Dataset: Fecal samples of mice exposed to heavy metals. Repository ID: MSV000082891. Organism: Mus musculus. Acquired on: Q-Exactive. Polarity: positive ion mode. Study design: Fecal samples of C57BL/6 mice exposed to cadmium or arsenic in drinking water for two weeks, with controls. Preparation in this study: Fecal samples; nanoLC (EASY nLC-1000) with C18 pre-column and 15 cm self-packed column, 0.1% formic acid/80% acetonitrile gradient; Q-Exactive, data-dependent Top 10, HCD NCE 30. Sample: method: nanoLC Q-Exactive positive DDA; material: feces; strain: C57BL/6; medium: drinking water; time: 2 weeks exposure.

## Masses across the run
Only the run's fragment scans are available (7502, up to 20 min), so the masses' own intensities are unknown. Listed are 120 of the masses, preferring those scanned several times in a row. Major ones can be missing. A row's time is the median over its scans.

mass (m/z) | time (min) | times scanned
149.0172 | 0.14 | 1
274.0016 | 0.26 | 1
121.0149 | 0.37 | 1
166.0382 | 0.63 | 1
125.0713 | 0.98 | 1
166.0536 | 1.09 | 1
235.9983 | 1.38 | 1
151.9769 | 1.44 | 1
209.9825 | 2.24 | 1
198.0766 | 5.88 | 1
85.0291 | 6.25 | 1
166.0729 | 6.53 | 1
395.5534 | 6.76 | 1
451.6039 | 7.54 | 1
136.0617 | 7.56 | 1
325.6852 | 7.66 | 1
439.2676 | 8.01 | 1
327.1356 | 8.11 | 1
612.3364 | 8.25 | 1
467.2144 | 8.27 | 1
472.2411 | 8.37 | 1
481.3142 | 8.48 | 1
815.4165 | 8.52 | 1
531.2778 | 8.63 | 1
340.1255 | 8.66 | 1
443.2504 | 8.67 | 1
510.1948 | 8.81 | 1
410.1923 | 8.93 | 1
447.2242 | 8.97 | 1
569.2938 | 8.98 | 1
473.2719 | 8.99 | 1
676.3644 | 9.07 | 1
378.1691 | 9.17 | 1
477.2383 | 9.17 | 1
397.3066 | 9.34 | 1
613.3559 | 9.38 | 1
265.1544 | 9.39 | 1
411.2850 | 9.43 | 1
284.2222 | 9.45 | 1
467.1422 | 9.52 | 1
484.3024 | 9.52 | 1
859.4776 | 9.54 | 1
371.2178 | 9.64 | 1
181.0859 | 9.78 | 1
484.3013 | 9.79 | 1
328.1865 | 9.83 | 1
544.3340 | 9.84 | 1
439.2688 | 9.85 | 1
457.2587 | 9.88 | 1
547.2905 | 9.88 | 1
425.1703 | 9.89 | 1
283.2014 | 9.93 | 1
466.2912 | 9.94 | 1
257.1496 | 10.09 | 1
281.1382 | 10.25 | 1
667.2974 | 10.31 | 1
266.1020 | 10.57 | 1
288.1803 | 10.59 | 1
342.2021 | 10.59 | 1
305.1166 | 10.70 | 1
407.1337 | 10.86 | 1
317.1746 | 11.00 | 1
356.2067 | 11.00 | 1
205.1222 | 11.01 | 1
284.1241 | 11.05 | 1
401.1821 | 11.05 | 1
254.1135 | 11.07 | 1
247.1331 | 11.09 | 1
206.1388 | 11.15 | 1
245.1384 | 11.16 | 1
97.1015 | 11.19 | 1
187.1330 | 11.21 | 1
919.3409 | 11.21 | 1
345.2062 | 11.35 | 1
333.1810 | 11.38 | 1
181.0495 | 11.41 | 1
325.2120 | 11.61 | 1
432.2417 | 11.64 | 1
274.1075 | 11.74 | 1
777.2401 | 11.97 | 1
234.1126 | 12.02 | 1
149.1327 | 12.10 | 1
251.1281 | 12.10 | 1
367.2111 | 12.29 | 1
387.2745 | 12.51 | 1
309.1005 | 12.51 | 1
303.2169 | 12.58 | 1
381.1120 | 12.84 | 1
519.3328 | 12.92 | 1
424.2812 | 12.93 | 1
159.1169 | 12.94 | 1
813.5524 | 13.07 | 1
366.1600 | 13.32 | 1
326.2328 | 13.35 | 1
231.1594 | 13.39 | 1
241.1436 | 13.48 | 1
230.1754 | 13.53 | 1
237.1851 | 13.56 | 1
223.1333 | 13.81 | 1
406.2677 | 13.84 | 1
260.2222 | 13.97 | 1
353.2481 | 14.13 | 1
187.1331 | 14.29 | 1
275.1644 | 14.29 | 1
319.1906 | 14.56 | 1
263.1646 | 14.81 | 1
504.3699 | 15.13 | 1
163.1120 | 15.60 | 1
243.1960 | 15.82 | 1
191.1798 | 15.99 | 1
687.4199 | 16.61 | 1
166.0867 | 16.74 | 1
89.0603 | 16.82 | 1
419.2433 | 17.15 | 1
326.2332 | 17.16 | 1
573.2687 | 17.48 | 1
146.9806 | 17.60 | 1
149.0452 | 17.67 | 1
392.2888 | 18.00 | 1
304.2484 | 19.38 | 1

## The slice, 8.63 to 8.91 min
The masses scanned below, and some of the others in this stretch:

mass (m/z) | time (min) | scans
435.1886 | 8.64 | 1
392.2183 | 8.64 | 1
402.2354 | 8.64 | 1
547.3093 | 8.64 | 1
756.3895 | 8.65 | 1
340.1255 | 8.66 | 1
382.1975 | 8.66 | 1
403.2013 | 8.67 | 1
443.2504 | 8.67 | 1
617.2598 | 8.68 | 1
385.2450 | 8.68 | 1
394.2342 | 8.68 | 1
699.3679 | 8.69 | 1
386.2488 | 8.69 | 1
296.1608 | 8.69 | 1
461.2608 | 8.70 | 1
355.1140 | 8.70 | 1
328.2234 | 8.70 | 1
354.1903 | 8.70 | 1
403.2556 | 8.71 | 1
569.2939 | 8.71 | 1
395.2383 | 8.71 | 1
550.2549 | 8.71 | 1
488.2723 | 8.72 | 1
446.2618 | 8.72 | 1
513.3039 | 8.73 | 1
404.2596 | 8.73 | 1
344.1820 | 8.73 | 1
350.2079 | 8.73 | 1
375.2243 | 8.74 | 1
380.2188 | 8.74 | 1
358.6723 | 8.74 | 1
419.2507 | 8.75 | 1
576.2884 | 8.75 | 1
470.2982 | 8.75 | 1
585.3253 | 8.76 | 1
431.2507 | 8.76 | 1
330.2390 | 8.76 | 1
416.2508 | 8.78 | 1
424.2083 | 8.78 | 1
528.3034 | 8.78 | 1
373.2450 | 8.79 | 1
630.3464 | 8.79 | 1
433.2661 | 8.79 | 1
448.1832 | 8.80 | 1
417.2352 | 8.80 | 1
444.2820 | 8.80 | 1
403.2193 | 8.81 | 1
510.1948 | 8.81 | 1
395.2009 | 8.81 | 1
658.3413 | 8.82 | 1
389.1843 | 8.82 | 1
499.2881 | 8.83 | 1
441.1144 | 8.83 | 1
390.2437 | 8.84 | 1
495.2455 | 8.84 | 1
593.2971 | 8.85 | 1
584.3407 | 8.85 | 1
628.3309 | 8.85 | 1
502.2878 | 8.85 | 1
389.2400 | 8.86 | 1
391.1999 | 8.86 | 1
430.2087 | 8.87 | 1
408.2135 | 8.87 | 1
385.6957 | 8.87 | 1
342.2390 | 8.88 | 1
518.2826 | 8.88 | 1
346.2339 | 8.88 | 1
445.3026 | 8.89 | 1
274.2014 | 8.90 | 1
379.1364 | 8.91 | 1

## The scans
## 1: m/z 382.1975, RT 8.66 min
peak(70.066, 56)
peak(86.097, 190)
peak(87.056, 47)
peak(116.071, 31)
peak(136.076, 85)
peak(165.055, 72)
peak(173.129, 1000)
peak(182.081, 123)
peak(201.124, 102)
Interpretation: C18H28N3O6+; most likely C18H27N3O6 as [M+H]+. No structure assigned. Estimated probability 1.00. Class: Polypeptides.
Peak assignments:
  m/z 70.066 C4H8N+
  m/z 86.097 C5H12N+
  m/z 87.056 C3H7N2O+
  m/z 136.076 C8H10NO+
  m/z 165.055 C9H9O3+
  m/z 173.129 C8H17N2O2+
  m/z 182.081 C9H12NO3+
  m/z 201.124 C9H17N2O3+

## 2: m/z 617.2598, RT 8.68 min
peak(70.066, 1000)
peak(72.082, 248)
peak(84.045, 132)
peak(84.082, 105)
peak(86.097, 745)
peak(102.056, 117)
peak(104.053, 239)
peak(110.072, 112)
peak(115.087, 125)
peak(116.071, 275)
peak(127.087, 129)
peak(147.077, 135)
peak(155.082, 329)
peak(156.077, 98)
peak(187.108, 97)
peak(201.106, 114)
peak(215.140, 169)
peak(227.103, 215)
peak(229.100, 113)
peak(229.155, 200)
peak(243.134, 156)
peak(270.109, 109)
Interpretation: Best ion formula, uncertain: C25H41N6O10S+. Estimated probability 0.82.
Peak assignments:
  m/z 70.066 C4H8N+
  m/z 72.082 C4H10N+
  m/z 84.045 C4H6NO+
  m/z 84.082 C5H10N+
  m/z 86.097 C5H12N+
  m/z 102.056 C4H8NO2+
  m/z 104.053 C4H10NS+
  m/z 110.072 C5H8N3+
  m/z 115.087 C5H11N2O+
  m/z 116.071 C5H10NO2+
  m/z 127.087 C6H11N2O+
  m/z 147.077 C5H11N2O3+
  m/z 155.082 C7H11N2O2+
  m/z 156.077 C6H10N3O2+
  m/z 187.108 C8H15N2O3+
  m/z 201.106 C9H17N2OS+
  m/z 215.140 C10H19N2O3+
  m/z 227.103 C10H15N2O4+
  m/z 229.100 C8H15N5OS+•
  m/z 229.155 C11H21N2O3+
  m/z 243.134 C11H19N2O4+
  m/z 270.109 C11H16N3O5+

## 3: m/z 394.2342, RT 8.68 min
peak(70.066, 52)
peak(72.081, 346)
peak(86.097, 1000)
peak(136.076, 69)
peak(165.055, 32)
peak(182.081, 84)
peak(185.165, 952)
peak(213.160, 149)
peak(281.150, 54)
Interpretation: Tentatively Leu-Val-Tyr, CC(C)CC(N)C(=O)NC(C(=O)NC(Cc1ccc(O)cc1)C(=O)O)C(C)C or a related isomer (C20H31N3O5, [M+H]+). Estimated probability 0.52. Class: Polypeptides.
Structure candidates for C20H31N3O5 [M+H]+, most likely first:
  Leu-Val-Tyr, CC(C)CC(N)C(=O)NC(C(=O)NC(Cc1ccc(O)cc1)C(=O)O)C(C)C: 41%
  Ile-Val-Tyr, CCC(C)C(N)C(=O)NC(C(=O)NC(Cc1ccc(O)cc1)C(=O)O)C(C)C: 12%
  not listed: 47%
Peak assignments:
  m/z 70.066 C4H8N+
  m/z 72.081 C4H10N+
  m/z 86.097 C5H12N+
  m/z 136.076 C8H10NO+
  m/z 182.081 C9H12NO3+
  m/z 185.165 C10H21N2O+
  m/z 213.160 C11H21N2O2+
  m/z 281.150 C14H21N2O4+

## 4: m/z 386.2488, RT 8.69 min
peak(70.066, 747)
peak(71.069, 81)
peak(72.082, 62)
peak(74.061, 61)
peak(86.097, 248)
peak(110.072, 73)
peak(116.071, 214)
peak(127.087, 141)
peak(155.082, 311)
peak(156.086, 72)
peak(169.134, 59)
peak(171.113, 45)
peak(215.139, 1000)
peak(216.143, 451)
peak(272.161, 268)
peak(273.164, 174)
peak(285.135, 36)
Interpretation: Best ion formula, uncertain: C18H33N4O5+. The selected precursor is its M+1 isotope peak. Estimated probability 0.71.

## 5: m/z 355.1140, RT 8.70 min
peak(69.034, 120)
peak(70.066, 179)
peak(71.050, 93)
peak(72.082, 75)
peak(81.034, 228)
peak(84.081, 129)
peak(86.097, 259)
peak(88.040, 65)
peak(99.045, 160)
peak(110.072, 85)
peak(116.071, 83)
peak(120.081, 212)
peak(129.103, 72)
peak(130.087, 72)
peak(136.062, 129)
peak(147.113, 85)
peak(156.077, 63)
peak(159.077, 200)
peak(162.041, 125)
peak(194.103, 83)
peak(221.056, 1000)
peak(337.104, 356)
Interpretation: C15H19N2O8+; most likely C15H18N2O8 as [M+H]+. No structure assigned. This scan alone may not settle the call. Estimated probability 0.90.
Peak assignments:
  m/z 69.034 C4H5O+
  m/z 70.066 C4H8N+
  m/z 71.050 C4H7O+
  m/z 72.082 C4H10N+
  m/z 81.034 C5H5O+
  m/z 84.081 C5H10N+
  m/z 86.097 C5H12N+
  m/z 88.040 C3H6NO2+
  m/z 99.045 C5H7O2+
  m/z 116.071 C5H10NO2+
  m/z 120.081 C8H10N+
  m/z 129.103 C6H13N2O+
  m/z 130.087 C6H12NO2+
  m/z 159.077 C6H11N2O3+
  m/z 162.041 C5H8NO5+
  m/z 221.056 C10H9N2O4+
  m/z 337.104 C15H17N2O7+ (H2O lost)

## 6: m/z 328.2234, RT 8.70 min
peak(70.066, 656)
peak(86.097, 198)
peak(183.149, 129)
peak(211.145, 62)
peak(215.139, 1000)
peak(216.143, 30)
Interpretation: C16H30N3O4+; most likely C16H29N3O4 as [M+H]+. No structure assigned. Estimated probability 0.99.
Structure candidates for C16H29N3O4 [M+H]+, most likely first:
  Ile-Pro-Val, CCC(C)C(N)C(=O)N1CCCC1C(=O)NC(C(=O)O)C(C)C: 28%
  Leu-Pro-Val, CC(C)CC(N)C(=O)N1CCCC1C(=O)NC(C(=O)O)C(C)C: 10%
  CCC(C)C(NC(=O)C1CCCN1C(=O)C(N)C(C)C)C(=O)O: 3%
  not listed: 59%
Peak assignments:
  m/z 70.066 C4H8N+
  m/z 86.097 C5H12N+
  m/z 183.149 C10H19N2O+
  m/z 211.145 C11H19N2O2+
  m/z 215.139 C10H19N2O3+

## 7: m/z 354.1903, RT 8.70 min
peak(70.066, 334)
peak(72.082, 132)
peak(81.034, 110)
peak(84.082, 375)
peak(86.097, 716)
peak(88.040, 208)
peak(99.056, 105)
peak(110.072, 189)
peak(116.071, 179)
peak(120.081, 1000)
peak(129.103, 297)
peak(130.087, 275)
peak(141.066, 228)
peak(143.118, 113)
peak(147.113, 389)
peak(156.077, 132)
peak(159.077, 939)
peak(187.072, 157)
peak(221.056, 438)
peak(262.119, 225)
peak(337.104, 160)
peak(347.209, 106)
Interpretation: Small ions: 159.077 C6H11N2O3+, 156.077 C6H10N3O2+, 147.113 C6H15N2O2+, 141.066 C6H9N2O2+, 120.081 C8H10N+, 116.071 C5H10NO2+, 99.056 C4H7N2O+, 88.040 C3H6NO2+, 86.097 C5H12N+, 84.082 C5H10N+, 81.034 C5H5O+, 72.082 C4H10N+, 70.066 C4H8N+. Commonly read as 120.081 (phenylalanine immonium), 86.097 (leucine or isoleucine immonium), 84.082 (lysine or pipecolate immonium), though other structures fit.

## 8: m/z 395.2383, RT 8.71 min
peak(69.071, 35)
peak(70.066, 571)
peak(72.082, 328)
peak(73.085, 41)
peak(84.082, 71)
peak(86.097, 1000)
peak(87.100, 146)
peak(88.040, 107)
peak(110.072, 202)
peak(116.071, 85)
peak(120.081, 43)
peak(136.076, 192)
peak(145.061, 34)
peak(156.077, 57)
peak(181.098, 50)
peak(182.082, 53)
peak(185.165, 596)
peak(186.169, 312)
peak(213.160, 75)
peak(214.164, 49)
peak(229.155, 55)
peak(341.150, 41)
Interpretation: Tentatively Leu-Val-Tyr, CC(C)CC(N)C(=O)NC(C(=O)NC(Cc1ccc(O)cc1)C(=O)O)C(C)C or a related isomer (C20H31N3O5, [M+H]+). Estimated probability 0.52. Class: Polypeptides. The selected precursor is its M+1 isotope peak.

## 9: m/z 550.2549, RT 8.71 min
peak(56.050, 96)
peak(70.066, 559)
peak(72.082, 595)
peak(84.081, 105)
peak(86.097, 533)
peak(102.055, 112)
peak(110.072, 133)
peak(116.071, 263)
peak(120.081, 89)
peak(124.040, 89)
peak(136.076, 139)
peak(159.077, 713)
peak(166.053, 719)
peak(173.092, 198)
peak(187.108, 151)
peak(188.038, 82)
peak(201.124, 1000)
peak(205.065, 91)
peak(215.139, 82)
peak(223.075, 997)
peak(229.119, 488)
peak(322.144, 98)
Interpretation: Small ions: 173.092 C7H13N2O3+, 159.077 C6H11N2O3+, 120.081 C8H10N+, 116.071 C5H10NO2+, 110.072 C5H8N3+, 102.055 C4H8NO2+, 86.097 C5H12N+, 84.081 C5H10N+, 72.082 C4H10N+, 70.066 C4H8N+, 56.050 C3H6N+. Commonly read as 86.097 (leucine or isoleucine immonium), 70.066 (proline immonium), though other structures fit.

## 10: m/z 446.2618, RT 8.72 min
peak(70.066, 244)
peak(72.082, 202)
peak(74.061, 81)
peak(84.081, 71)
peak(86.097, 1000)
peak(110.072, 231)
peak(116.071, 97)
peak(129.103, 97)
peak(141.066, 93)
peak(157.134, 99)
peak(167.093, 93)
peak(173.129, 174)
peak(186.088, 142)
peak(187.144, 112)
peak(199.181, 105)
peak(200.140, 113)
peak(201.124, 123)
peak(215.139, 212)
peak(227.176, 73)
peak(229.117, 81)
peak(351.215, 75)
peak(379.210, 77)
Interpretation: C19H36N5O7+; most likely C19H35N5O7 as [M+H]+. No structure assigned. This scan alone may not settle the call. Estimated probability 0.77.
Peak assignments:
  m/z 70.066 C4H8N+
  m/z 72.082 C4H10N+
  m/z 74.061 C3H8NO+
  m/z 84.081 C5H10N+
  m/z 86.097 C5H12N+
  m/z 110.072 C5H8N3+
  m/z 116.071 C5H10NO2+
  m/z 129.103 C6H13N2O+
  m/z 141.066 C6H9N2O2+
  m/z 157.134 C8H17N2O+
  m/z 167.093 C7H11N4O+
  m/z 173.129 C8H17N2O2+
  m/z 186.088 C7H12N3O3+
  m/z 187.144 C9H19N2O2+
  m/z 199.181 C11H23N2O+
  m/z 200.140 C9H18N3O2+
  m/z 201.124 C9H17N2O3+
  m/z 215.139 C10H19N2O3+
  m/z 227.176 C12H23N2O2+
  m/z 351.215 C15H31N2O7+ (C4H5N3 lost)

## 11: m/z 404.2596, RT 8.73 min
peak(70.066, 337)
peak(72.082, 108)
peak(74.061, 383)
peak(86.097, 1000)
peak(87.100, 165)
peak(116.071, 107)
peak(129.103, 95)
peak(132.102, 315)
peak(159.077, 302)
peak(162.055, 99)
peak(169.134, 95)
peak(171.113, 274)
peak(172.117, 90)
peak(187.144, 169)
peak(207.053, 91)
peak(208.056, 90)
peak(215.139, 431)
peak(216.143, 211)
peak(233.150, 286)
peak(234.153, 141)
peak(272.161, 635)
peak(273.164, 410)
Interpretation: C18H35N4O6+; most likely C18H34N4O6 as [M+H]+. No structure assigned. The selected precursor is its M+1 isotope peak. Estimated probability 0.82.

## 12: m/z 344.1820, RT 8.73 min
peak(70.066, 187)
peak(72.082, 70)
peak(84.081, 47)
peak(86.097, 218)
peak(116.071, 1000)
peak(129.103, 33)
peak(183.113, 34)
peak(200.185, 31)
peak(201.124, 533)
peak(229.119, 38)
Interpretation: Tentatively Asp-Ile-Pro, CCC(C)C(NC(=O)C(N)CC(=O)O)C(=O)N1CCCC1C(=O)O or a related isomer (C15H25N3O6, [M+H]+). Estimated probability 0.58. Class: Carboxylic acids and derivatives.
Peak assignments:
  m/z 70.066 C4H8N+
  m/z 72.082 C4H10N+
  m/z 84.081 C5H10N+
  m/z 86.097 C5H12N+
  m/z 116.071 C5H10NO2+
  m/z 201.124 C9H17N2O3+

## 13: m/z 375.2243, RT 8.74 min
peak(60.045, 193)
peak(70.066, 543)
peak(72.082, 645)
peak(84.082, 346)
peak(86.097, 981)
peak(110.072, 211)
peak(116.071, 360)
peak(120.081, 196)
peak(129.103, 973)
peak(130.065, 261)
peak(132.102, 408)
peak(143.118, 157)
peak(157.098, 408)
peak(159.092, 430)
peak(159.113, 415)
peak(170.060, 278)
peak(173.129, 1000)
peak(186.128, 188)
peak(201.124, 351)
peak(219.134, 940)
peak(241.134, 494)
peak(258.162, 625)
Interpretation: C16H31N4O6+; most likely C16H30N4O6 as [M+H]+. No structure assigned. Estimated probability 0.79.
Peak assignments:
  m/z 60.045 C2H6NO+
  m/z 70.066 C4H8N+
  m/z 72.082 C4H10N+
  m/z 84.082 C5H10N+
  m/z 86.097 C5H12N+
  m/z 110.072 C5H8N3+
  m/z 116.071 C5H10NO2+
  m/z 120.081 C8H10N+
  m/z 129.103 C6H13N2O+
  m/z 130.065 C9H8N+
  m/z 132.102 C6H14NO2+
  m/z 143.118 C7H15N2O+
  m/z 157.098 C7H13N2O2+
  m/z 159.092 C10H11N2+
  m/z 159.113 C7H15N2O2+
  m/z 170.060 C11H8NO+
  m/z 173.129 C8H17N2O2+
  m/z 186.128 C13H16N+
  m/z 201.124 C9H17N2O3+
  m/z 219.134 C9H19N2O4+
  m/z 241.134 C15H17N2O+
  m/z 258.162 C15H20N3O+

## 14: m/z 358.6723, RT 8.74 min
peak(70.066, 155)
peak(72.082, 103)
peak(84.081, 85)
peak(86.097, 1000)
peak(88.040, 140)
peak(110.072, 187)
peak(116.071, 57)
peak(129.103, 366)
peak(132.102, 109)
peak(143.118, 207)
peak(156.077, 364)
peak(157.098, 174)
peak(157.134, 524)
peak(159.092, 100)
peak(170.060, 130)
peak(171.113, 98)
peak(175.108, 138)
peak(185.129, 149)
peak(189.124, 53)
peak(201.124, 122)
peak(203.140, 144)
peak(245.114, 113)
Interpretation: Small ions: 156.077 C6H10N3O2+, 116.071 C5H10NO2+, 110.072 C5H8N3+, 88.040 C3H6NO2+, 86.097 C5H12N+, 84.081 C5H10N+, 72.082 C4H10N+, 70.066 C4H8N+. Commonly read as 110.072 (histidine immonium), 86.097 (leucine or isoleucine immonium), 70.066 (proline immonium), though other structures fit.

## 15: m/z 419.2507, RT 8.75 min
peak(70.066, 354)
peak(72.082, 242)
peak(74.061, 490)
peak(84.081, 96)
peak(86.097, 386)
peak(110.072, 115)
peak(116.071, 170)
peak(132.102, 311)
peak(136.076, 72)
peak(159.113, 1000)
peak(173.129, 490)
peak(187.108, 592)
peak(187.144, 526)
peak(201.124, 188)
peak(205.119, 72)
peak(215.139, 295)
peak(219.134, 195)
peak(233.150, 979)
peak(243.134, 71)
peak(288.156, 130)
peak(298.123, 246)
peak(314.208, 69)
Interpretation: C18H35N4O7+; most likely C18H34N4O7 as [M+H]+. No structure assigned. Estimated probability 0.79.
Peak assignments:
  m/z 70.066 C4H8N+
  m/z 72.082 C4H10N+
  m/z 74.061 C3H8NO+
  m/z 84.081 C5H10N+
  m/z 86.097 C5H12N+
  m/z 110.072 C5H8N3+
  m/z 116.071 C5H10NO2+
  m/z 132.102 C6H14NO2+
  m/z 136.076 C8H10NO+
  m/z 159.113 C7H15N2O2+
  m/z 173.129 C8H17N2O2+
  m/z 187.108 C8H15N2O3+
  m/z 187.144 C9H19N2O2+
  m/z 201.124 C9H17N2O3+
  m/z 205.119 C8H17N2O4+
  m/z 215.139 C10H19N2O3+
  m/z 219.134 C9H19N2O4+
  m/z 233.150 C10H21N2O4+
  m/z 243.134 C11H19N2O4+
  m/z 288.156 C12H22N3O5+
  m/z 314.208 C15H28N3O4+

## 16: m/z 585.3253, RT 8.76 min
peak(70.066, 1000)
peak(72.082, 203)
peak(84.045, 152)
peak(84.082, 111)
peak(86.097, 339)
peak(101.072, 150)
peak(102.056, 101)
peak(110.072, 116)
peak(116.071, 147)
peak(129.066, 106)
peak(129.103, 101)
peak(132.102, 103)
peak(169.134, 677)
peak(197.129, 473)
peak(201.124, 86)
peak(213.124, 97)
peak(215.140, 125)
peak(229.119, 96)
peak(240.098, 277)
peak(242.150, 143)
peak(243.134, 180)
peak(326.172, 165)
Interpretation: Best ion formula, uncertain: C26H45N6O9+. Estimated probability 0.59.
Peak assignments:
  m/z 70.066 C4H8N+
  m/z 72.082 C4H10N+
  m/z 84.045 C4H6NO+
  m/z 84.082 C5H10N+
  m/z 86.097 C5H12N+
  m/z 101.072 C4H9N2O+
  m/z 102.056 C4H8NO2+
  m/z 110.072 C5H8N3+
  m/z 116.071 C5H10NO2+
  m/z 129.066 C5H9N2O2+
  m/z 129.103 C6H13N2O+
  m/z 132.102 C6H14NO2+
  m/z 169.134 C9H17N2O+
  m/z 197.129 C10H17N2O2+
  m/z 201.124 C9H17N2O3+
  m/z 213.124 C10H17N2O3+
  m/z 215.140 C10H19N2O3+
  m/z 229.119 C10H17N2O4+
  m/z 240.098 C10H14N3O4+
  m/z 242.150 C11H20N3O3+
  m/z 243.134 C11H19N2O4+
  m/z 326.172 C15H24N3O5+

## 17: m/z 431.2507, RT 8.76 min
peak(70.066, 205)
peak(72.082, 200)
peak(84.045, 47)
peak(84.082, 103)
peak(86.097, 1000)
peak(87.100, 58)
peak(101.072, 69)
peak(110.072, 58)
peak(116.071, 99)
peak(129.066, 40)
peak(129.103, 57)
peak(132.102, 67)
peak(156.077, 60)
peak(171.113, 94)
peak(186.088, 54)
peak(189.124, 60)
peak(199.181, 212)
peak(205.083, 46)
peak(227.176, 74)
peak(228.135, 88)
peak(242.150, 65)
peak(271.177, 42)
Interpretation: Tentatively CCC(C)C(N)C(=O)NC(C)C(=O)NC(C(=O)NC(CCC(=O)O)C(=O)O)C(C)C or a related isomer (C19H34N4O7, [M+H]+). Estimated probability 0.51.
Peak assignments:
  m/z 70.066 C4H8N+
  m/z 72.082 C4H10N+
  m/z 84.045 C4H6NO+
  m/z 84.082 C5H10N+
  m/z 86.097 C5H12N+
  m/z 101.072 C4H9N2O+
  m/z 110.072 C5H8N3+
  m/z 116.071 C5H10NO2+
  m/z 129.103 C6H13N2O+
  m/z 132.102 C6H14NO2+
  m/z 156.077 C6H10N3O2+
  m/z 171.113 C8H15N2O2+
  m/z 186.088 C7H12N3O3+
  m/z 189.124 C8H17N2O3+
  m/z 199.181 C11H23N2O+
  m/z 205.083 C7H13N2O5+
  m/z 227.176 C12H23N2O2+
  m/z 228.135 C10H18N3O3+
  m/z 242.150 C11H20N3O3+
  m/z 271.177 C12H23N4O3+

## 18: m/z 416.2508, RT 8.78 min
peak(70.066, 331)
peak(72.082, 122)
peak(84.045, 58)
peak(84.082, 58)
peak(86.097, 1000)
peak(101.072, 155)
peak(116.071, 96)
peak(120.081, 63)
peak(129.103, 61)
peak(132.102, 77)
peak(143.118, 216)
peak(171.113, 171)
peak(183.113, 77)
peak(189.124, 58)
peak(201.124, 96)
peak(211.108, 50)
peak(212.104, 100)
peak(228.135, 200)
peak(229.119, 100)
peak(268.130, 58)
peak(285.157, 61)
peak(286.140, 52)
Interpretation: C18H34N5O6+; most likely C18H33N5O6 as [M+H]+. No structure assigned. Estimated probability 0.85. Class: Polypeptides.
Peak assignments:
  m/z 70.066 C4H8N+
  m/z 72.082 C4H10N+
  m/z 84.045 C4H6NO+
  m/z 84.082 C5H10N+
  m/z 86.097 C5H12N+
  m/z 101.072 C4H9N2O+
  m/z 116.071 C5H10NO2+
  m/z 120.081 C8H10N+
  m/z 129.103 C6H13N2O+
  m/z 132.102 C6H14NO2+
  m/z 143.118 C7H15N2O+
  m/z 171.113 C8H15N2O2+
  m/z 183.113 C9H15N2O2+
  m/z 189.124 C8H17N2O3+
  m/z 201.124 C9H17N2O3+
  m/z 211.108 C10H15N2O3+
  m/z 212.104 C9H14N3O3+
  m/z 228.135 C10H18N3O3+
  m/z 229.119 C10H17N2O4+
  m/z 268.130 C12H18N3O4+
  m/z 285.157 C12H21N4O4+
  m/z 286.140 C12H20N3O5+

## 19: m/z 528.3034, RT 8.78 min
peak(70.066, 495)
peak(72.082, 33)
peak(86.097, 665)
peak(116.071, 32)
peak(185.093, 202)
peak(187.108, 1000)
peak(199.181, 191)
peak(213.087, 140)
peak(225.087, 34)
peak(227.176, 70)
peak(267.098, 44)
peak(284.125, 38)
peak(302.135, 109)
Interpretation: C24H42N5O8+; most likely C24H41N5O8 as [M+H]+. No structure assigned. Estimated probability 0.88. Class: Polypeptides.
Peak assignments:
  m/z 70.066 C4H8N+
  m/z 86.097 C5H12N+
  m/z 185.093 C8H13N2O3+
  m/z 187.108 C8H15N2O3+
  m/z 199.181 C11H23N2O+
  m/z 213.087 C9H13N2O4+
  m/z 227.176 C12H23N2O2+
  m/z 267.098 C12H15N2O5+
  m/z 302.135 C12H20N3O6+

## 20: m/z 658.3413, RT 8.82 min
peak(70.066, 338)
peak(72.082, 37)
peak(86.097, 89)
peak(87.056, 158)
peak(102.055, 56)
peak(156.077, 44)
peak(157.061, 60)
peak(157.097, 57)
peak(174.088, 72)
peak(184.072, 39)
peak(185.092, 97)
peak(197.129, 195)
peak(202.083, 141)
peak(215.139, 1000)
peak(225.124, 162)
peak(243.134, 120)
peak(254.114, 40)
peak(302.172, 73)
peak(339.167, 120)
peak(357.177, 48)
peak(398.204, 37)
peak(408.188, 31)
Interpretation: Small ions: 174.088 C6H12N3O3+, 157.061 C6H9N2O3+, 102.055 C4H8NO2+, 87.056 C3H7N2O+, 86.097 C5H12N+, 70.066 C4H8N+. Commonly read as 70.066 (proline immonium), though other structures fit.

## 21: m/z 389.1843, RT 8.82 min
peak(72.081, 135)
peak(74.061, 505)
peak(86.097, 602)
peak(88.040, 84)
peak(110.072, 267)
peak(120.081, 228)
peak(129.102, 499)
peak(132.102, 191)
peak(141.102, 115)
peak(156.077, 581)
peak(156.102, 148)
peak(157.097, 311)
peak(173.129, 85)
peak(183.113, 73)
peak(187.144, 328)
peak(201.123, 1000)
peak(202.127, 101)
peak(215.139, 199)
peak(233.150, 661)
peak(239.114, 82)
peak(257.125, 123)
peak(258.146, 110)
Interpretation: Small ions: 156.077 C6H10N3O2+, 120.081 C8H10N+, 110.072 C5H8N3+, 88.040 C3H6NO2+, 86.097 C5H12N+, 74.061 C3H8NO+, 72.081 C4H10N+. Commonly read as 120.081 (phenylalanine immonium), 110.072 (histidine immonium), 86.097 (leucine or isoleucine immonium), though other structures fit.

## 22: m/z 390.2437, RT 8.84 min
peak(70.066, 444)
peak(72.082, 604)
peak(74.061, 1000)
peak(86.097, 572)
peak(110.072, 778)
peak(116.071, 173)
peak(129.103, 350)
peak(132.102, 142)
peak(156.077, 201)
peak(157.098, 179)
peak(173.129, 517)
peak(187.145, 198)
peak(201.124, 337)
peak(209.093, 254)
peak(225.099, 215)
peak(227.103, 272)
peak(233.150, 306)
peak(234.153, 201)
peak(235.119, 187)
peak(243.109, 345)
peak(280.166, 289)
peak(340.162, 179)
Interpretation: Small ions: 156.077 C6H10N3O2+, 116.071 C5H10NO2+, 110.072 C5H8N3+, 86.097 C5H12N+, 74.061 C3H8NO+, 72.082 C4H10N+, 70.066 C4H8N+. Commonly read as 110.072 (histidine immonium), 86.097 (leucine or isoleucine immonium), 70.066 (proline immonium), though other structures fit.

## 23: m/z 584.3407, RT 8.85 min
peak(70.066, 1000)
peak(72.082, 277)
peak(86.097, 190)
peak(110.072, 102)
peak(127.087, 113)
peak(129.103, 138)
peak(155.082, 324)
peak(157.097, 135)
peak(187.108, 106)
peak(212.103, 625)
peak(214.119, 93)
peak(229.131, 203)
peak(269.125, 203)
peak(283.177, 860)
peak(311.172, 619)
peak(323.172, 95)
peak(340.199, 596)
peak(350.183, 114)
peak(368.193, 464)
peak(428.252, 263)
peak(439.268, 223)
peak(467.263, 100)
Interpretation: Small ions: 110.072 C5H8N3+, 86.097 C5H12N+, 72.082 C4H10N+, 70.066 C4H8N+. Commonly read as 86.097 (leucine or isoleucine immonium), 70.066 (proline immonium), though other structures fit.

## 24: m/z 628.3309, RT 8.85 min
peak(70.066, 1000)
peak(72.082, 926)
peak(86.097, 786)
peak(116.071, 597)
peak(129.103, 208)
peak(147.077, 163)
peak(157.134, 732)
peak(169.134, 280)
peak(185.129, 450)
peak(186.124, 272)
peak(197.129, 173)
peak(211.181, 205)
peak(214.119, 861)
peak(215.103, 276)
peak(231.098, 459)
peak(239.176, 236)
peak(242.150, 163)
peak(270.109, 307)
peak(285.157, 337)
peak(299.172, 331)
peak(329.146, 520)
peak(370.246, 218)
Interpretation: Small ions: 147.077 C5H11N2O3+, 116.071 C5H10NO2+, 86.097 C5H12N+, 72.082 C4H10N+, 70.066 C4H8N+. Commonly read as 86.097 (leucine or isoleucine immonium), 70.066 (proline immonium), though other structures fit.

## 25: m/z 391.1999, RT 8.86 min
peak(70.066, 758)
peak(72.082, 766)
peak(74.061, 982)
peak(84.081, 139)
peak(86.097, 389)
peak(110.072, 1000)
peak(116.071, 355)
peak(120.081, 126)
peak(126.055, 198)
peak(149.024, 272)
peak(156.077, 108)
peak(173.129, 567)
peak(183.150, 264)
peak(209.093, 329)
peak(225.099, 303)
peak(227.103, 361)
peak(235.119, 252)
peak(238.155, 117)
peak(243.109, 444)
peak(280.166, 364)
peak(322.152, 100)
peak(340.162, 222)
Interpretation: Small ions: 156.077 C6H10N3O2+, 120.081 C8H10N+, 116.071 C5H10NO2+, 110.072 C5H8N3+, 86.097 C5H12N+, 84.081 C5H10N+, 74.061 C3H8NO+, 72.082 C4H10N+, 70.066 C4H8N+. Commonly read as 110.072 (histidine immonium), 86.097 (leucine or isoleucine immonium), 70.066 (proline immonium), though other structures fit.

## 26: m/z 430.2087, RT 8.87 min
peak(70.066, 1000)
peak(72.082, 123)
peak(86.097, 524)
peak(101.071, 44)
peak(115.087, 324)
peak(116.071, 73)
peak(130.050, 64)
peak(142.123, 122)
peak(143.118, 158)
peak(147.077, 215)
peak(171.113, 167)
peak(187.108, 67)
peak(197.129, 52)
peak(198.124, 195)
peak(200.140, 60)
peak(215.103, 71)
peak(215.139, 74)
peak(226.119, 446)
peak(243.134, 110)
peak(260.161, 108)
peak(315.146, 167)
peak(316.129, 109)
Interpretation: Best ion formula, uncertain: C21H28N5O5+. Estimated probability 0.86.
Peak assignments:
  m/z 70.066 C4H8N+
  m/z 72.082 C4H10N+
  m/z 86.097 C5H12N+
  m/z 101.071 C4H9N2O+
  m/z 115.087 C5H11N2O+
  m/z 116.071 C5H10NO2+
  m/z 130.050 C5H8NO3+
  m/z 142.123 C8H16NO+
  m/z 143.118 C7H15N2O+
  m/z 147.077 C5H11N2O3+
  m/z 171.113 C8H15N2O2+
  m/z 187.108 C8H15N2O3+
  m/z 197.129 C10H17N2O2+
  m/z 198.124 C9H16N3O2+
  m/z 200.140 C9H18N3O2+
  m/z 215.103 C9H15N2O4+
  m/z 226.119 C10H16N3O3+
  m/z 243.134 C11H19N2O4+
  m/z 260.161 C11H22N3O4+
  m/z 315.146 C16H19N4O3+
  m/z 316.129 C16H18N3O4+

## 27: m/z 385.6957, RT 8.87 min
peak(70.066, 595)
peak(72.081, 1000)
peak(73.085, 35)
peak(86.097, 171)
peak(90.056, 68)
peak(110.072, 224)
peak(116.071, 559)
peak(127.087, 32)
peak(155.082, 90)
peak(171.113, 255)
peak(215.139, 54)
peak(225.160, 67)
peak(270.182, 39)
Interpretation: Small ions: 116.071 C5H10NO2+, 110.072 C5H8N3+, 90.056 C3H8NO2+, 86.097 C5H12N+, 72.081 C4H10N+, 70.066 C4H8N+. Commonly read as 110.072 (histidine immonium), 86.097 (leucine or isoleucine immonium), 70.066 (proline immonium), though other structures fit.

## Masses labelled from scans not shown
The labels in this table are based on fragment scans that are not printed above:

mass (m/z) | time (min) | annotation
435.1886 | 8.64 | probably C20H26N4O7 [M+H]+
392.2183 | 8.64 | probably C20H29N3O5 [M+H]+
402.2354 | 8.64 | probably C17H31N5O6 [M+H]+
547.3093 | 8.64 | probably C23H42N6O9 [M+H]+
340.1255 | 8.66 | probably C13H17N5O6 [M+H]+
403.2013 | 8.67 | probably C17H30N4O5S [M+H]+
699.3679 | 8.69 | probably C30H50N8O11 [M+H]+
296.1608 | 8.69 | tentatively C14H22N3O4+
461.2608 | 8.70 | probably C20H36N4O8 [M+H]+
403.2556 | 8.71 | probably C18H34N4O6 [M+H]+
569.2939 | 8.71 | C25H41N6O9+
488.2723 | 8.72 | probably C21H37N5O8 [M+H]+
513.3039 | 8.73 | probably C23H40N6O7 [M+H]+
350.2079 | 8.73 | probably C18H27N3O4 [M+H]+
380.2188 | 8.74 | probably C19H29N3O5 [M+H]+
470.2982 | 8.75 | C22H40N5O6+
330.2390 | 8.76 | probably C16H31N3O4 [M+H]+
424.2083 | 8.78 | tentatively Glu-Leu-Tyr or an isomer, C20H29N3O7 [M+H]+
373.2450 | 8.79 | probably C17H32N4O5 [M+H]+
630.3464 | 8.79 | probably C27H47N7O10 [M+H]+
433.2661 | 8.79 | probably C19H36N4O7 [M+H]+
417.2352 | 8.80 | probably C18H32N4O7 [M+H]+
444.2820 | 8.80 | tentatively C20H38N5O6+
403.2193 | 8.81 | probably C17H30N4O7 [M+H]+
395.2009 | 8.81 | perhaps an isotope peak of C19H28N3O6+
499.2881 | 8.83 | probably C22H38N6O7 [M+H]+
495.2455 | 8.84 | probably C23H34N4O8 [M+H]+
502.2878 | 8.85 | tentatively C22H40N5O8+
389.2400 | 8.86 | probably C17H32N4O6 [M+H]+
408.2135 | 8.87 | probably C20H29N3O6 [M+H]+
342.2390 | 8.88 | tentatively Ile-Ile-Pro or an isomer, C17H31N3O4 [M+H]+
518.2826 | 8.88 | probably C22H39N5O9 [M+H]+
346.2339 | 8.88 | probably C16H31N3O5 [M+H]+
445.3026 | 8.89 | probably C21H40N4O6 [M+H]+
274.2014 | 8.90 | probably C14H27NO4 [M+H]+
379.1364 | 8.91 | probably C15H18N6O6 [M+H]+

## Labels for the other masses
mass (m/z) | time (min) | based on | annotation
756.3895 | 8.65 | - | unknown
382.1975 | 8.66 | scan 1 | probably C18H27N3O6 [M+H]+
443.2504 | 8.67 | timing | probably [M+H-H2O]+ of the molecule that gives 461.2608 (C20H36N4O8)
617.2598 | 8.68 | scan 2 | tentatively C25H41N6O10S+
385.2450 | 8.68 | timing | probably [M+H-H2O]+ of the molecule that gives 403.2556 (C18H34N4O6)
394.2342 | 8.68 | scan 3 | tentatively Leu-Val-Tyr or an isomer, C20H31N3O5 [M+H]+
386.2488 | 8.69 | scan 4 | perhaps an isotope peak of C18H33N4O5+
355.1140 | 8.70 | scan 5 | probably C15H18N2O8 [M+H]+
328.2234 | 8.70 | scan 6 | probably C16H29N3O4 [M+H]+
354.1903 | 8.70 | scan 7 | unknown
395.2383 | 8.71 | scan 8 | perhaps an isotope peak of C20H32N3O5+
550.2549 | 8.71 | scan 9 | unknown
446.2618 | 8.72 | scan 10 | probably C19H35N5O7 [M+H]+
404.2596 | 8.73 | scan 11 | perhaps an isotope peak of C18H35N4O6+
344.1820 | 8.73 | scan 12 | tentatively Asp-Ile-Pro or an isomer, C15H25N3O6 [M+H]+
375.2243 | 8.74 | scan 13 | probably C16H30N4O6 [M+H]+
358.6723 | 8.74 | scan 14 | unknown
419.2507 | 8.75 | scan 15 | probably C18H34N4O7 [M+H]+
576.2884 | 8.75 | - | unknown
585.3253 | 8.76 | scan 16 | tentatively C26H45N6O9+
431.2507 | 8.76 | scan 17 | tentatively CCC(C)C(N)C(=O)NC(C)C(=O)NC(C(=O)NC(CCC(=O)O)C(=O)O)C(C)C or an isomer, C19H34N4O7 [M+H]+
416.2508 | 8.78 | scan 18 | probably C18H33N5O6 [M+H]+
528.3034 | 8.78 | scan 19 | probably C24H41N5O8 [M+H]+
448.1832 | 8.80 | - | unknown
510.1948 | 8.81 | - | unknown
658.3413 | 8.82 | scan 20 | unknown
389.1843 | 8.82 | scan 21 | unknown
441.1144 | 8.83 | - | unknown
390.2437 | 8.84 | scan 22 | unknown
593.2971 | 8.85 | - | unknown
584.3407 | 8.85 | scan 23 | unknown
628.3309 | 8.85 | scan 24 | unknown
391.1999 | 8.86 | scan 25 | unknown
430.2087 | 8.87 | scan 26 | tentatively C21H28N5O5+
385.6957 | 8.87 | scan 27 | unknown

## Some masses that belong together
- At 8.70 min, 2 masses probably come from one molecule, C20H36N4O8: 461.2608 [M+H]+ and 443.2504 [M+H-H2O]+.
- At 8.71 min, 2 masses probably come from one molecule, C18H34N4O6: 403.2556 [M+H]+ and 385.2450 [M+H-H2O]+.